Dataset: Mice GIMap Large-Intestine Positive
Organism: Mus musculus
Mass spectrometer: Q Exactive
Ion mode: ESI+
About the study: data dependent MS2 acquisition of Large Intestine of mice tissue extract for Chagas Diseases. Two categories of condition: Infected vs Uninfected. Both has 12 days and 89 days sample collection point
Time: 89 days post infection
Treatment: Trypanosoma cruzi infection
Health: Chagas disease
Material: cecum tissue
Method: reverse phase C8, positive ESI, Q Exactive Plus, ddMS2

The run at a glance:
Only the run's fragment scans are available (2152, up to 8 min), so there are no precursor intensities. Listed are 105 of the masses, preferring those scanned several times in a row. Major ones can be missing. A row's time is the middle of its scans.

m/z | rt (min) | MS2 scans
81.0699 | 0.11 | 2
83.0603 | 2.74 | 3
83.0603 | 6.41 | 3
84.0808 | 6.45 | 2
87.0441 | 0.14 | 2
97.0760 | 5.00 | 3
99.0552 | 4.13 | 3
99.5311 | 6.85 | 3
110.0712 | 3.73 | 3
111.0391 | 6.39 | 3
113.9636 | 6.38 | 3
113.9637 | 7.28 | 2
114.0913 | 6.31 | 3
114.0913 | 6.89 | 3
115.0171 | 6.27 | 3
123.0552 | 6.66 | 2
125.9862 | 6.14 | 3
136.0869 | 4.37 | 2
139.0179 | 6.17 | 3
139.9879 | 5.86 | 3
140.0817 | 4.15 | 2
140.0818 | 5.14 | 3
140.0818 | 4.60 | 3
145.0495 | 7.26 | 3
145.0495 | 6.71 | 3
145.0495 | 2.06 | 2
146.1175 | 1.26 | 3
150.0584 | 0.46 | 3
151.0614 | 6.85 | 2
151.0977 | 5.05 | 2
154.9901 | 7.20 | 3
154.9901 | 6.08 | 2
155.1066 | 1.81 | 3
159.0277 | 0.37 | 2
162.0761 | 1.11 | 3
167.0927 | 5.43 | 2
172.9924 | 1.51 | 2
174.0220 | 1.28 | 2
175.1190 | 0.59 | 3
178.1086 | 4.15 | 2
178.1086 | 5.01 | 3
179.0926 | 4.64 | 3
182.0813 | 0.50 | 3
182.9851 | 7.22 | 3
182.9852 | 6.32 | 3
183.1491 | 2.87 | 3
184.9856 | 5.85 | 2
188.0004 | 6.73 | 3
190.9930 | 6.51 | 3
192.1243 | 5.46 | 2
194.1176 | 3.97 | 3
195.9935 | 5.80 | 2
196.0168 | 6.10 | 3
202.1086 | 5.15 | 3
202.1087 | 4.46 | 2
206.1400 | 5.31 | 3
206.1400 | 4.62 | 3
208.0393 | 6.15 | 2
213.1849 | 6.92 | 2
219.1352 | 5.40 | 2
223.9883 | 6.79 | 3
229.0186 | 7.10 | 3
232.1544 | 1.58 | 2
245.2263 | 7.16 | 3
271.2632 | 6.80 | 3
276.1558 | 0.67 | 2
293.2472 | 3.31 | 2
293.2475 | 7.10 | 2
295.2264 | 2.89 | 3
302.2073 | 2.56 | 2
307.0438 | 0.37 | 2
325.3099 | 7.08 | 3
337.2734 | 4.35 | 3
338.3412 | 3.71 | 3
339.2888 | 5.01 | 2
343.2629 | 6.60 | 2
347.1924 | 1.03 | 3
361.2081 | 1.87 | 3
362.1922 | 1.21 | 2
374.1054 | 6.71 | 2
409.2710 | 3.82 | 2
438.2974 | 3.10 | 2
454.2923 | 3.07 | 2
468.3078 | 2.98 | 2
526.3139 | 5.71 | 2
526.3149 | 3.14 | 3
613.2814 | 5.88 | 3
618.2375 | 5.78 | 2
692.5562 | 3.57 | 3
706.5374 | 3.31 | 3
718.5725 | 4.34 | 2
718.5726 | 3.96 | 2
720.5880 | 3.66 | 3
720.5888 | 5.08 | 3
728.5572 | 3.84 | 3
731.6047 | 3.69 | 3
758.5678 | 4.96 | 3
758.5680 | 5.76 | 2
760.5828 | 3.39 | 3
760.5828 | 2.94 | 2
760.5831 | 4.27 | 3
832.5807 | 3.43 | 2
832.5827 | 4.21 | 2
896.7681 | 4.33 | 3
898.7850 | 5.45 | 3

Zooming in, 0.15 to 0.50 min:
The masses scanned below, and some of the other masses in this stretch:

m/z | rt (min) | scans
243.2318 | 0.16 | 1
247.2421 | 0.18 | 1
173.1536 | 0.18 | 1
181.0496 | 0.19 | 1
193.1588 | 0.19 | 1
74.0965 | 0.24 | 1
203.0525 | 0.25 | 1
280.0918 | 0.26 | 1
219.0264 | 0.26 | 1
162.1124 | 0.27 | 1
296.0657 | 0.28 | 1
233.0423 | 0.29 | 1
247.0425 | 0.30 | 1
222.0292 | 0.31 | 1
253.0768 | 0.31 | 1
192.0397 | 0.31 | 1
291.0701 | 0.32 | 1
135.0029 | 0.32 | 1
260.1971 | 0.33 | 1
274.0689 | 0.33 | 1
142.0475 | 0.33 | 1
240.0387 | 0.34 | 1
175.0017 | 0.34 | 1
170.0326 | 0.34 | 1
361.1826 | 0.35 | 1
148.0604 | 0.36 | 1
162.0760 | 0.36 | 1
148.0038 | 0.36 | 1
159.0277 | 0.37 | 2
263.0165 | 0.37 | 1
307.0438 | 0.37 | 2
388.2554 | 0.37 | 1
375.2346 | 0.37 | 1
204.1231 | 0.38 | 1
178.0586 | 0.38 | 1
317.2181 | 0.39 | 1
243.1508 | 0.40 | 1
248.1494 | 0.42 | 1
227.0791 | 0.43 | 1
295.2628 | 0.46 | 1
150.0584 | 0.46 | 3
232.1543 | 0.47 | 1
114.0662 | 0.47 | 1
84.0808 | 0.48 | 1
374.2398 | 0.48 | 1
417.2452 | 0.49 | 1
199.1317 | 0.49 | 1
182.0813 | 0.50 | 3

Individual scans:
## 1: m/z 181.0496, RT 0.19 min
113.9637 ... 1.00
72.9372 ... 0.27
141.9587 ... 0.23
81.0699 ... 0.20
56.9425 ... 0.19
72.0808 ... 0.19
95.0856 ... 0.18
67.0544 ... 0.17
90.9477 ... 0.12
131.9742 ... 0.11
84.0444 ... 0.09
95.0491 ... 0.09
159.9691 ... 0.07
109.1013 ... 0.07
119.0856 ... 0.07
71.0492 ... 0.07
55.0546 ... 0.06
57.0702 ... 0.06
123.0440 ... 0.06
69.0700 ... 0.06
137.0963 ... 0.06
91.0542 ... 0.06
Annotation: Composition C9H9O4+; not identified further. This scan alone may not settle the call. Some main peaks are unassigned, so the spectrum may be mixed.

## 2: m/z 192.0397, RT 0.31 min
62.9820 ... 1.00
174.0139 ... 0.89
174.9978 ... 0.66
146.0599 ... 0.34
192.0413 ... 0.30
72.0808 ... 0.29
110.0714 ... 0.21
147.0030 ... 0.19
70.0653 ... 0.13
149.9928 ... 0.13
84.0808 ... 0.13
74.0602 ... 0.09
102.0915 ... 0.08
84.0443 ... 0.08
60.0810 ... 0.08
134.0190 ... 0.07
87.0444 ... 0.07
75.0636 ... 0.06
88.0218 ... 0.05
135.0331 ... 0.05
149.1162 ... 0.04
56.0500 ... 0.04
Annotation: Neutral losses: C3H6 to 149.9928. By mass alone: 87.0444 C4H7O2+, 84.0443 C4H6NO+.

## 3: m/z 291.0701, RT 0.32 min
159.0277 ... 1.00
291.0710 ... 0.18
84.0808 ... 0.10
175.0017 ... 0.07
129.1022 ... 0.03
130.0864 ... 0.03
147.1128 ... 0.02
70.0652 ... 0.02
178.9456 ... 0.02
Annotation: Likely Inosine, O=c1nc[nH]c2c1ncn2C1OC(CO)C(O)C1O (C10H12N4O5, [M+Na]+). (p = 0.72).
Possible structures for C10H12N4O5 [M+Na]+ (probability): Inosine, O=c1nc[nH]c2c1ncn2C1OC(CO)C(O)C1O: 72% | other: 28%
Peak formulas, by exact mass: 291.0710 C10H12N4NaO5+ (precursor) | 159.0277 C5H4N4NaO+ | 84.0808 C5H10N+

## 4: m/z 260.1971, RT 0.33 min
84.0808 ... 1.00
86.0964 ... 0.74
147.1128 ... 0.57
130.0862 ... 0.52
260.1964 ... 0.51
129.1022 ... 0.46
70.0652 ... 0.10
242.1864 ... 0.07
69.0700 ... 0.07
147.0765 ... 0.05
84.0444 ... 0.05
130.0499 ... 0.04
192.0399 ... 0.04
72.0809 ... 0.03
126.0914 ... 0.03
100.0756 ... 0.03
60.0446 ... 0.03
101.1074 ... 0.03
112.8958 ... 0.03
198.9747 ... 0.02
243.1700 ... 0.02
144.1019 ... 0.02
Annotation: Likely formula C12H25N3O3 ([M+H]+, ion C12H26N3O3+). (p = 0.98).
Possible structures for C12H25N3O3 [M+H]+ (probability): isoleucyl-lysine, CCC(C)C(N)C(=O)NC(CCCCN)C(=O)O: 20% | leucyllysine, CC(C)CC(N)C(=O)NC(CCCCN)C(=O)O: 12% | other: 68%
Peak formulas, by exact mass: 260.1964 C12H26N3O3+ (precursor) | 242.1864 C12H24N3O2+ | 147.1128 C6H15N2O2+ | 147.0765 C5H11N2O3+ | 130.0862 C6H12NO2+ | 130.0499 C5H8NO3+ | 129.1022 C6H13N2O+ | 86.0964 C5H12N+ | 84.0808 C5H10N+ | 84.0444 C4H6NO+ | 70.0652 C4H8N+ | 69.0700 C5H9+

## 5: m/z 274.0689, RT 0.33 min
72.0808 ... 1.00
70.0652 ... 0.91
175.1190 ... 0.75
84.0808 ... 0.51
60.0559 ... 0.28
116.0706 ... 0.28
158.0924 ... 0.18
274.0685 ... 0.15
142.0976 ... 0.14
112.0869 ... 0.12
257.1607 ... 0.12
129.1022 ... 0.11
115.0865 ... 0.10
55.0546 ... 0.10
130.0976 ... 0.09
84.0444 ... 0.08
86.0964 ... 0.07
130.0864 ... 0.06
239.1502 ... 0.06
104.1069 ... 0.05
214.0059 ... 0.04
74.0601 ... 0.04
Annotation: Likely formula C9H17NO6 ([M+K]+, ion C9H17KNO6+). Another ion of the same compound would help confirm this. (p = 0.70).
Peak formulas, by exact mass: 274.0685 C9H17KNO6+ (precursor) | 130.0864 C6H12NO2+ | 116.0706 C5H10NO2+ | 104.1069 C5H14NO+ | 86.0964 C5H12N+ | 84.0808 C5H10N+ | 84.0444 C4H6NO+ | 74.0601 C3H8NO+ | 72.0808 C4H10N+ | 70.0652 C4H8N+ | 55.0546 C4H7+

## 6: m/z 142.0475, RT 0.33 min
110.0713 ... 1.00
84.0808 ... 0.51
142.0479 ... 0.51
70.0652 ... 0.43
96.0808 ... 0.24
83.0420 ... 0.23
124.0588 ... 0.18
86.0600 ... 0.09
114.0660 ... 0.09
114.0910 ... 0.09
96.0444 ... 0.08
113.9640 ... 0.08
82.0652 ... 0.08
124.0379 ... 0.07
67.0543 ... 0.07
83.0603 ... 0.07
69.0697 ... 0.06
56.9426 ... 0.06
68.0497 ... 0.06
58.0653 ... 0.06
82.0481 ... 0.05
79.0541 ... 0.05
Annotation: Tentative composition C4H9NNaO3+. This scan alone may not settle the call. Some main peaks are unassigned, so the spectrum may be mixed.

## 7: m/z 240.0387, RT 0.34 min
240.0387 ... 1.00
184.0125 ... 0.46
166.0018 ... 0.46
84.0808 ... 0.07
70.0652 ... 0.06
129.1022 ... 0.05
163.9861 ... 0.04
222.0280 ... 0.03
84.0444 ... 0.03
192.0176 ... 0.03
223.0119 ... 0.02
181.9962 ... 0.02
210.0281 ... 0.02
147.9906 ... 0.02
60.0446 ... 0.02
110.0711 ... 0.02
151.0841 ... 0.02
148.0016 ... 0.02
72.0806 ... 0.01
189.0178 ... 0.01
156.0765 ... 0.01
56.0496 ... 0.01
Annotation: By mass alone: 84.0444 C4H6NO+.

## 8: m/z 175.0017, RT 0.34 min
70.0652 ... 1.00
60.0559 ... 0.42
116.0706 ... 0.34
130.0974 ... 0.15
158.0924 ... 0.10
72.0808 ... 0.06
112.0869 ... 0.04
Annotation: Unassigned.

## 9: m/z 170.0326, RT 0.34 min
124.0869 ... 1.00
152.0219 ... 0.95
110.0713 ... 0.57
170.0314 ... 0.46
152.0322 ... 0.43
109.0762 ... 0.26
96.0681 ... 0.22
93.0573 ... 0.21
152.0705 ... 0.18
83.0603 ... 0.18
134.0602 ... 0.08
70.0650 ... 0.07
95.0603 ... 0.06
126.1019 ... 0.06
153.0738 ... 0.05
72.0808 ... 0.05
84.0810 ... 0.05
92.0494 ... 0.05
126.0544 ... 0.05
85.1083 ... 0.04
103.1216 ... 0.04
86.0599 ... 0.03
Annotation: Composition C4H9KN3O2+; not identified further. Another ion of the same compound would help confirm this.

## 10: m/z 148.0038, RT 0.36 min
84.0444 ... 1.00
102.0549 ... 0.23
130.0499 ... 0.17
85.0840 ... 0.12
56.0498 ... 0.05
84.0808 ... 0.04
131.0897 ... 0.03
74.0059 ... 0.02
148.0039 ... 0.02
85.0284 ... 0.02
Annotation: Composition C2H7NNaO3S+; not identified further. Another ion of the same compound would help confirm this. Some main peaks are unassigned, so the spectrum may be mixed.

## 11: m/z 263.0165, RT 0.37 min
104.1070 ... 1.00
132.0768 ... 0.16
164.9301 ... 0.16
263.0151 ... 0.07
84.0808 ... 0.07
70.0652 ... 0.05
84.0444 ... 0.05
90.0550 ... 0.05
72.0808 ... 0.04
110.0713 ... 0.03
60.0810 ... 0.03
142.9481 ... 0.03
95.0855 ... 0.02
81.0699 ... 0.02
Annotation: By mass alone: 84.0444 C4H6NO+.

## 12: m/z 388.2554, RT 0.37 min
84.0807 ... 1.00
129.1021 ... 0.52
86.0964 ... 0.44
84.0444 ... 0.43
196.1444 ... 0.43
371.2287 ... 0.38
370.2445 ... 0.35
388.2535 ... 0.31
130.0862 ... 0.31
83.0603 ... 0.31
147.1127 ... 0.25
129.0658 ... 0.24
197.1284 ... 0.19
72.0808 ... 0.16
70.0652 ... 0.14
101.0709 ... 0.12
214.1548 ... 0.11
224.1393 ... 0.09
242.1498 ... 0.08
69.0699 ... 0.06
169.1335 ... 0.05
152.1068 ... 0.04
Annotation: Likely formula C17H33N5O5 ([M+H]+, ion C17H34N5O5+). (p = 1.00). Likely class: Polypeptides.
Possible structures for C17H33N5O5 [M+H]+ (probability): glutaminylisoleucyllysine, CCC(C)C(NC(=O)C(N)CCC(N)=O)C(=O)NC(CCCCN)C(=O)O: 16% | glutaminylleucyllysine, CC(C)CC(NC(=O)C(N)CCC(N)=O)C(=O)NC(CCCCN)C(=O)O: 14% | other: 70%
Peak formulas, by exact mass: 388.2535 C17H34N5O5+ (precursor) | 371.2287 C17H31N4O5+ | 370.2445 C17H32N5O4+ | 242.1498 C11H20N3O3+ | 224.1393 C11H18N3O2+ | 214.1548 C10H20N3O2+ | 197.1284 C10H17N2O2+ | 196.1444 C10H18N3O+ | 169.1335 C9H17N2O+ | 152.1068 C9H14NO+ | 147.1127 C6H15N2O2+ | 130.0862 C6H12NO2+ | 129.1021 C6H13N2O+ | 129.0658 C5H9N2O2+ | 101.0709 C4H9N2O+ | 86.0964 C5H12N+ | 84.0807 C5H10N+ | 84.0444 C4H6NO+ | 83.0603 C4H7N2+ | 72.0808 C4H10N+ | 70.0652 C4H8N+ | 69.0699 C5H9+

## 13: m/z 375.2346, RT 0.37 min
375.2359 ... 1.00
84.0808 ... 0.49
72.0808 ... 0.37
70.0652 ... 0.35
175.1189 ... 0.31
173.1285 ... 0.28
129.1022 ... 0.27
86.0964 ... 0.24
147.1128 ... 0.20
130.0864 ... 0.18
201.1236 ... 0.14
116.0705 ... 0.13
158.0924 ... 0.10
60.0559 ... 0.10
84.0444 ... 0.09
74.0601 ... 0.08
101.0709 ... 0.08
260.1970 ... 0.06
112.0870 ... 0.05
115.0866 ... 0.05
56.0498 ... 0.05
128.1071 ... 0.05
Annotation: Tentatively threonylvalylarginine, CC(C)C(NC(=O)C(N)C(C)O)C(=O)NC(CCCN=C(N)N)C(=O)O or a related isomer (C15H30N6O5, [M+H]+). (p = 0.51).
Possible structures for C15H30N6O5 [M+H]+ (probability): threonylvalylarginine, CC(C)C(NC(=O)C(N)C(C)O)C(=O)NC(CCCN=C(N)N)C(=O)O: 39% | other: 61%
Peak formulas, by exact mass: 375.2359 C15H31N6O5+ (precursor) | 260.1970 C12H26N3O3+ | 201.1236 C9H17N2O3+ | 175.1189 C6H15N4O2+ | 173.1285 C8H17N2O2+ | 158.0924 C6H12N3O2+ | 147.1128 C6H15N2O2+ | 130.0864 C6H12NO2+ | 129.1022 C6H13N2O+ | 128.1071 C7H14NO+ | 116.0705 C5H10NO2+ | 115.0866 C5H11N2O+ | 112.0870 C5H10N3+ | 101.0709 C4H9N2O+ | 86.0964 C5H12N+ | 84.0808 C5H10N+ | 84.0444 C4H6NO+ | 74.0601 C3H8NO+ | 72.0808 C4H10N+ | 70.0652 C4H8N+ | 56.0498 C3H6N+

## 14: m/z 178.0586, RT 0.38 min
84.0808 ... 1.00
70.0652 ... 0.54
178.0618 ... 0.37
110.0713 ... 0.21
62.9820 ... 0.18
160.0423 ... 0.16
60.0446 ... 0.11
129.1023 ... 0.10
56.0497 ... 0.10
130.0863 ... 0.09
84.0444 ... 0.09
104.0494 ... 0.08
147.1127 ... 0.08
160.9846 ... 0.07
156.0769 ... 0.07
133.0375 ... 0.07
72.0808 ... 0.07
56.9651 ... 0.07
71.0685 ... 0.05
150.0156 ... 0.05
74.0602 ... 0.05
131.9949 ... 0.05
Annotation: Composition C6H9N3NaO2+; not identified further.

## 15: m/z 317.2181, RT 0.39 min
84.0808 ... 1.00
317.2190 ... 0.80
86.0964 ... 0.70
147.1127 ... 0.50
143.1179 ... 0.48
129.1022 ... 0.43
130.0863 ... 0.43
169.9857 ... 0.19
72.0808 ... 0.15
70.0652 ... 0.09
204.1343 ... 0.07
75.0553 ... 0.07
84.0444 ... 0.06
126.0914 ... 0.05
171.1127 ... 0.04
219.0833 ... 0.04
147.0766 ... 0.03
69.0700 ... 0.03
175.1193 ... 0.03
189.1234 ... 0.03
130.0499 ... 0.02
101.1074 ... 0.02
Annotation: Likely formula C14H28N4O4 ([M+H]+, ion C14H29N4O4+). (p = 0.98).
Possible structures for C14H28N4O4 [M+H]+ (probability): leucylglycyllysine, CC(C)CC(N)C(=O)NCC(=O)NC(CCCCN)C(=O)O: 9% | isoleucylglycyllysine, CCC(C)C(N)C(=O)NCC(=O)NC(CCCCN)C(=O)O: 7% | glycylisoleucyllysine, CCC(C)C(NC(=O)CN)C(=O)NC(CCCCN)C(=O)O: 4% | other: 80%
Peak formulas, by exact mass: 317.2190 C14H29N4O4+ (precursor) | 204.1343 C8H18N3O3+ | 171.1127 C8H15N2O2+ | 147.1127 C6H15N2O2+ | 143.1179 C7H15N2O+ | 130.0863 C6H12NO2+ | 129.1022 C6H13N2O+ | 126.0914 C7H12NO+ | 86.0964 C5H12N+ | 84.0808 C5H10N+ | 84.0444 C4H6NO+ | 75.0553 C2H7N2O+ | 72.0808 C4H10N+ | 70.0652 C4H8N+

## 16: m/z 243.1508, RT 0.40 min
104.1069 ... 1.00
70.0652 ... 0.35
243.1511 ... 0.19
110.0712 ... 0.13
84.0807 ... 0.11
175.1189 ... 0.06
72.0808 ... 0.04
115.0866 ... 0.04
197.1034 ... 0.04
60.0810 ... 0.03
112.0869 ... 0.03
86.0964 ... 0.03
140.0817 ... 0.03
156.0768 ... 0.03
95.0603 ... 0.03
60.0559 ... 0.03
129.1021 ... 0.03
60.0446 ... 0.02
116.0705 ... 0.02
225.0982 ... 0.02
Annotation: By mass alone: 104.1069 C5H14NO+, 84.0807 C5H10N+, 70.0652 C4H8N+. Often a marker: 104.1069 (choline), 70.0652 (proline immonium); isomers are possible.

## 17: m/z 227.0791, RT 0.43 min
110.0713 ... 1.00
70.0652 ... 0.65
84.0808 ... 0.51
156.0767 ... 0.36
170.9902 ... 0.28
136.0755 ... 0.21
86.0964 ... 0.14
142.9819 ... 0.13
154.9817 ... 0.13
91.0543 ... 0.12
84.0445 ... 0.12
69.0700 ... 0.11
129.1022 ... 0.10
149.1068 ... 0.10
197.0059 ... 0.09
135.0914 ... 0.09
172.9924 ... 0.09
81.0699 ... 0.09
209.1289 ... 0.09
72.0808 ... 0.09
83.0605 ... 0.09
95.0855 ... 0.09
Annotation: Tentative composition C8H16KN2O3+. Another ion of the same compound would help confirm this.

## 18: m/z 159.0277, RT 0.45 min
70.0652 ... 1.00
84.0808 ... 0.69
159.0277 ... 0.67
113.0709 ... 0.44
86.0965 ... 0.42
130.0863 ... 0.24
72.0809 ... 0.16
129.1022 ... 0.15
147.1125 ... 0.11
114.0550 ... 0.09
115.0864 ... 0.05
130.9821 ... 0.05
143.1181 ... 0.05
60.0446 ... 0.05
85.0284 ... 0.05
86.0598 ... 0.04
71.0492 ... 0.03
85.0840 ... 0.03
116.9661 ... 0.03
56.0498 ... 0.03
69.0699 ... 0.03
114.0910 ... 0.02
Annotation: Not annotated.

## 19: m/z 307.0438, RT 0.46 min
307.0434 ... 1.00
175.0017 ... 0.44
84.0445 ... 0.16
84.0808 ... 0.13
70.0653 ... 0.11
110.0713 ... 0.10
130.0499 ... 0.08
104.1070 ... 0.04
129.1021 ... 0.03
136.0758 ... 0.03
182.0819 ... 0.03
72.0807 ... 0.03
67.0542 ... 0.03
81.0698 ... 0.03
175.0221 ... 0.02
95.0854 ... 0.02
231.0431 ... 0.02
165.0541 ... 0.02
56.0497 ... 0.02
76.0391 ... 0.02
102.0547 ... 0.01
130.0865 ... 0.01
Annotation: Elutes with scan 3, and the two masses fit one molecule, C10H12N4O5, as [M+Na]+ there and [M+K]+ here. Likely Inosine, O=c1nc[nH]c2c1ncn2C1OC(CO)C(O)C1O (C10H12N4O5, [M+K]+). Another ion of the same compound would help confirm this. (p = 0.71).
Peak formulas, by exact mass: 307.0434 C10H12KN4O5+ (precursor) | 182.0819 C9H12NO3+ | 175.0017 C5H4KN4O+ | 136.0758 C8H10NO+ | 130.0499 C5H8NO3+ | 110.0713 C5H8N3+ | 95.0854 C7H11+ | 84.0808 C5H10N+ | 84.0445 C4H6NO+ | 81.0698 C6H9+ | 76.0391 C2H6NO2+ | 72.0807 C4H10N+ | 70.0653 C4H8N+ | 67.0542 C5H7+ | 56.0497 C3H6N+

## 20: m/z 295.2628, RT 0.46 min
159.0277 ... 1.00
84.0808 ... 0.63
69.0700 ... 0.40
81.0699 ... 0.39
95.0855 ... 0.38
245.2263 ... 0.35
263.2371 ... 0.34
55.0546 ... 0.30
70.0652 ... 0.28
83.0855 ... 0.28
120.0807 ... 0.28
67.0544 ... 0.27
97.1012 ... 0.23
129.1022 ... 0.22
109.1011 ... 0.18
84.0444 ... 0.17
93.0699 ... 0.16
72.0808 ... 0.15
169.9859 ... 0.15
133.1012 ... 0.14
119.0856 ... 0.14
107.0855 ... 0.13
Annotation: Neutral losses: CH4O to 263.2371. By mass alone: 109.1011 C8H13+, 107.0855 C8H11+, 97.1012 C7H13+, 95.0855 C7H11+, 93.0699 C7H9+, 84.0808 C5H10N+, 84.0444 C4H6NO+, 83.0855 C6H11+, 81.0699 C6H9+, 72.0808 C4H10N+, 70.0652 C4H8N+, 69.0700 C5H9+, 67.0544 C5H7+, 55.0546 C4H7+. Often a marker: 84.0808 (lysine or pipecolate immonium), 84.0444 (glutamate or glutamine fragment), 70.0652 (proline immonium); isomers are possible.

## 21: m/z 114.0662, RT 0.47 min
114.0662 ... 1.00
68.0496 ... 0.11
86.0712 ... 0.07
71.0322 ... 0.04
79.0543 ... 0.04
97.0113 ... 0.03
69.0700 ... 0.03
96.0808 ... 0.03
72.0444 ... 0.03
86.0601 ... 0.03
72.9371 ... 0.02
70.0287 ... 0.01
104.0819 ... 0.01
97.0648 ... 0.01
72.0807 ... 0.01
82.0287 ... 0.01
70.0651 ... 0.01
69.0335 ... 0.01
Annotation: Composition C4H8N3O+; not identified further.

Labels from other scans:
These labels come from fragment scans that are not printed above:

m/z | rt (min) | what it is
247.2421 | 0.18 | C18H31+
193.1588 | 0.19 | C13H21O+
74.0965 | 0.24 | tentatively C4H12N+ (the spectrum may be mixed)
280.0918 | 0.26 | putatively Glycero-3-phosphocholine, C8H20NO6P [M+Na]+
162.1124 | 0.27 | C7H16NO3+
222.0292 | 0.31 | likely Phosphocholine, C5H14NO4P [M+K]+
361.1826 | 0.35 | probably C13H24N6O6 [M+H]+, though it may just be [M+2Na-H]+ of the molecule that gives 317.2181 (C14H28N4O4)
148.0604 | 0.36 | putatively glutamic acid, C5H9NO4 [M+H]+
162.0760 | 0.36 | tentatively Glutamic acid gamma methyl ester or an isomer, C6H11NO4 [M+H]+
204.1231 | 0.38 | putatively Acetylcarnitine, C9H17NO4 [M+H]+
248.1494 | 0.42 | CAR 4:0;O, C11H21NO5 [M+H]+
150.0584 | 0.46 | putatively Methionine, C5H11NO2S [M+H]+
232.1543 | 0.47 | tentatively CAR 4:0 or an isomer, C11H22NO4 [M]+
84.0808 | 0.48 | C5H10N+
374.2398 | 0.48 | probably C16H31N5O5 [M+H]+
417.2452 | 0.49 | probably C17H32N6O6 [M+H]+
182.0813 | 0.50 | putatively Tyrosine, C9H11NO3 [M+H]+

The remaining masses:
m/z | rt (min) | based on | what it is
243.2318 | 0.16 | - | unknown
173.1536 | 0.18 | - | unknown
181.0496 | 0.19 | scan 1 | probably C9H9O4+ (the spectrum may be mixed)
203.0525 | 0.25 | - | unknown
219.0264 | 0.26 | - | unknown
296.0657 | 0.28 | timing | probably [M+K]+ of the molecule that gives 280.0918 (putatively Glycero-3-phosphocholine)
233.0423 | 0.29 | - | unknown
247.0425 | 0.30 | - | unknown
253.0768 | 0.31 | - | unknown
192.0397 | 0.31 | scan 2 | unknown
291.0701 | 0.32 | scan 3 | likely Inosine, C10H12N4O5 [M+Na]+
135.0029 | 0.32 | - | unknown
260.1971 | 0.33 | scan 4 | probably C12H25N3O3 [M+H]+
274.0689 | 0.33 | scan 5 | probably C9H17NO6 [M+K]+
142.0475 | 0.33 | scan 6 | tentatively C4H9NNaO3+ (the spectrum may be mixed)
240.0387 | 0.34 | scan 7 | unknown
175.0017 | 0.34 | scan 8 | unknown
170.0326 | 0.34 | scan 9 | probably C4H9KN3O2+
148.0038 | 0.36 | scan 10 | probably C2H7NNaO3S+ (the spectrum may be mixed)
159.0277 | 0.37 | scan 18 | unknown
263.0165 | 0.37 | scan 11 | unknown
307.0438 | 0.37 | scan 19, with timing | probably [M+K]+ of the molecule that gives 291.0701 (likely Inosine)
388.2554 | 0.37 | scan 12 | probably C17H33N5O5 [M+H]+
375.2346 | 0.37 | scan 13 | tentatively threonylvalylarginine or an isomer, C15H30N6O5 [M+H]+
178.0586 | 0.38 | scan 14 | probably C6H9N3NaO2+
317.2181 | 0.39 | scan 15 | probably C14H28N4O4 [M+H]+
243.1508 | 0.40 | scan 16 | unknown
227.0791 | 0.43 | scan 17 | tentatively C8H16KN2O3+
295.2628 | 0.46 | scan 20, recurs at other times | unknown (perhaps background, or a peak's tail)
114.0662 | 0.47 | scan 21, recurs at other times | probably C4H8N3O+ (perhaps background, or a peak's tail)
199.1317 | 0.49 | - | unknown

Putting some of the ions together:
- At 0.26 min, 2 masses probably come from one molecule, putatively Glycero-3-phosphocholine (C8H20NO6P): 280.0918 [M+Na]+ and 296.0657 [M+K]+.
- At 0.32 min, 2 masses probably come from one molecule, likely Inosine (C10H12N4O5): 291.0701 [M+Na]+ and 307.0438 [M+K]+.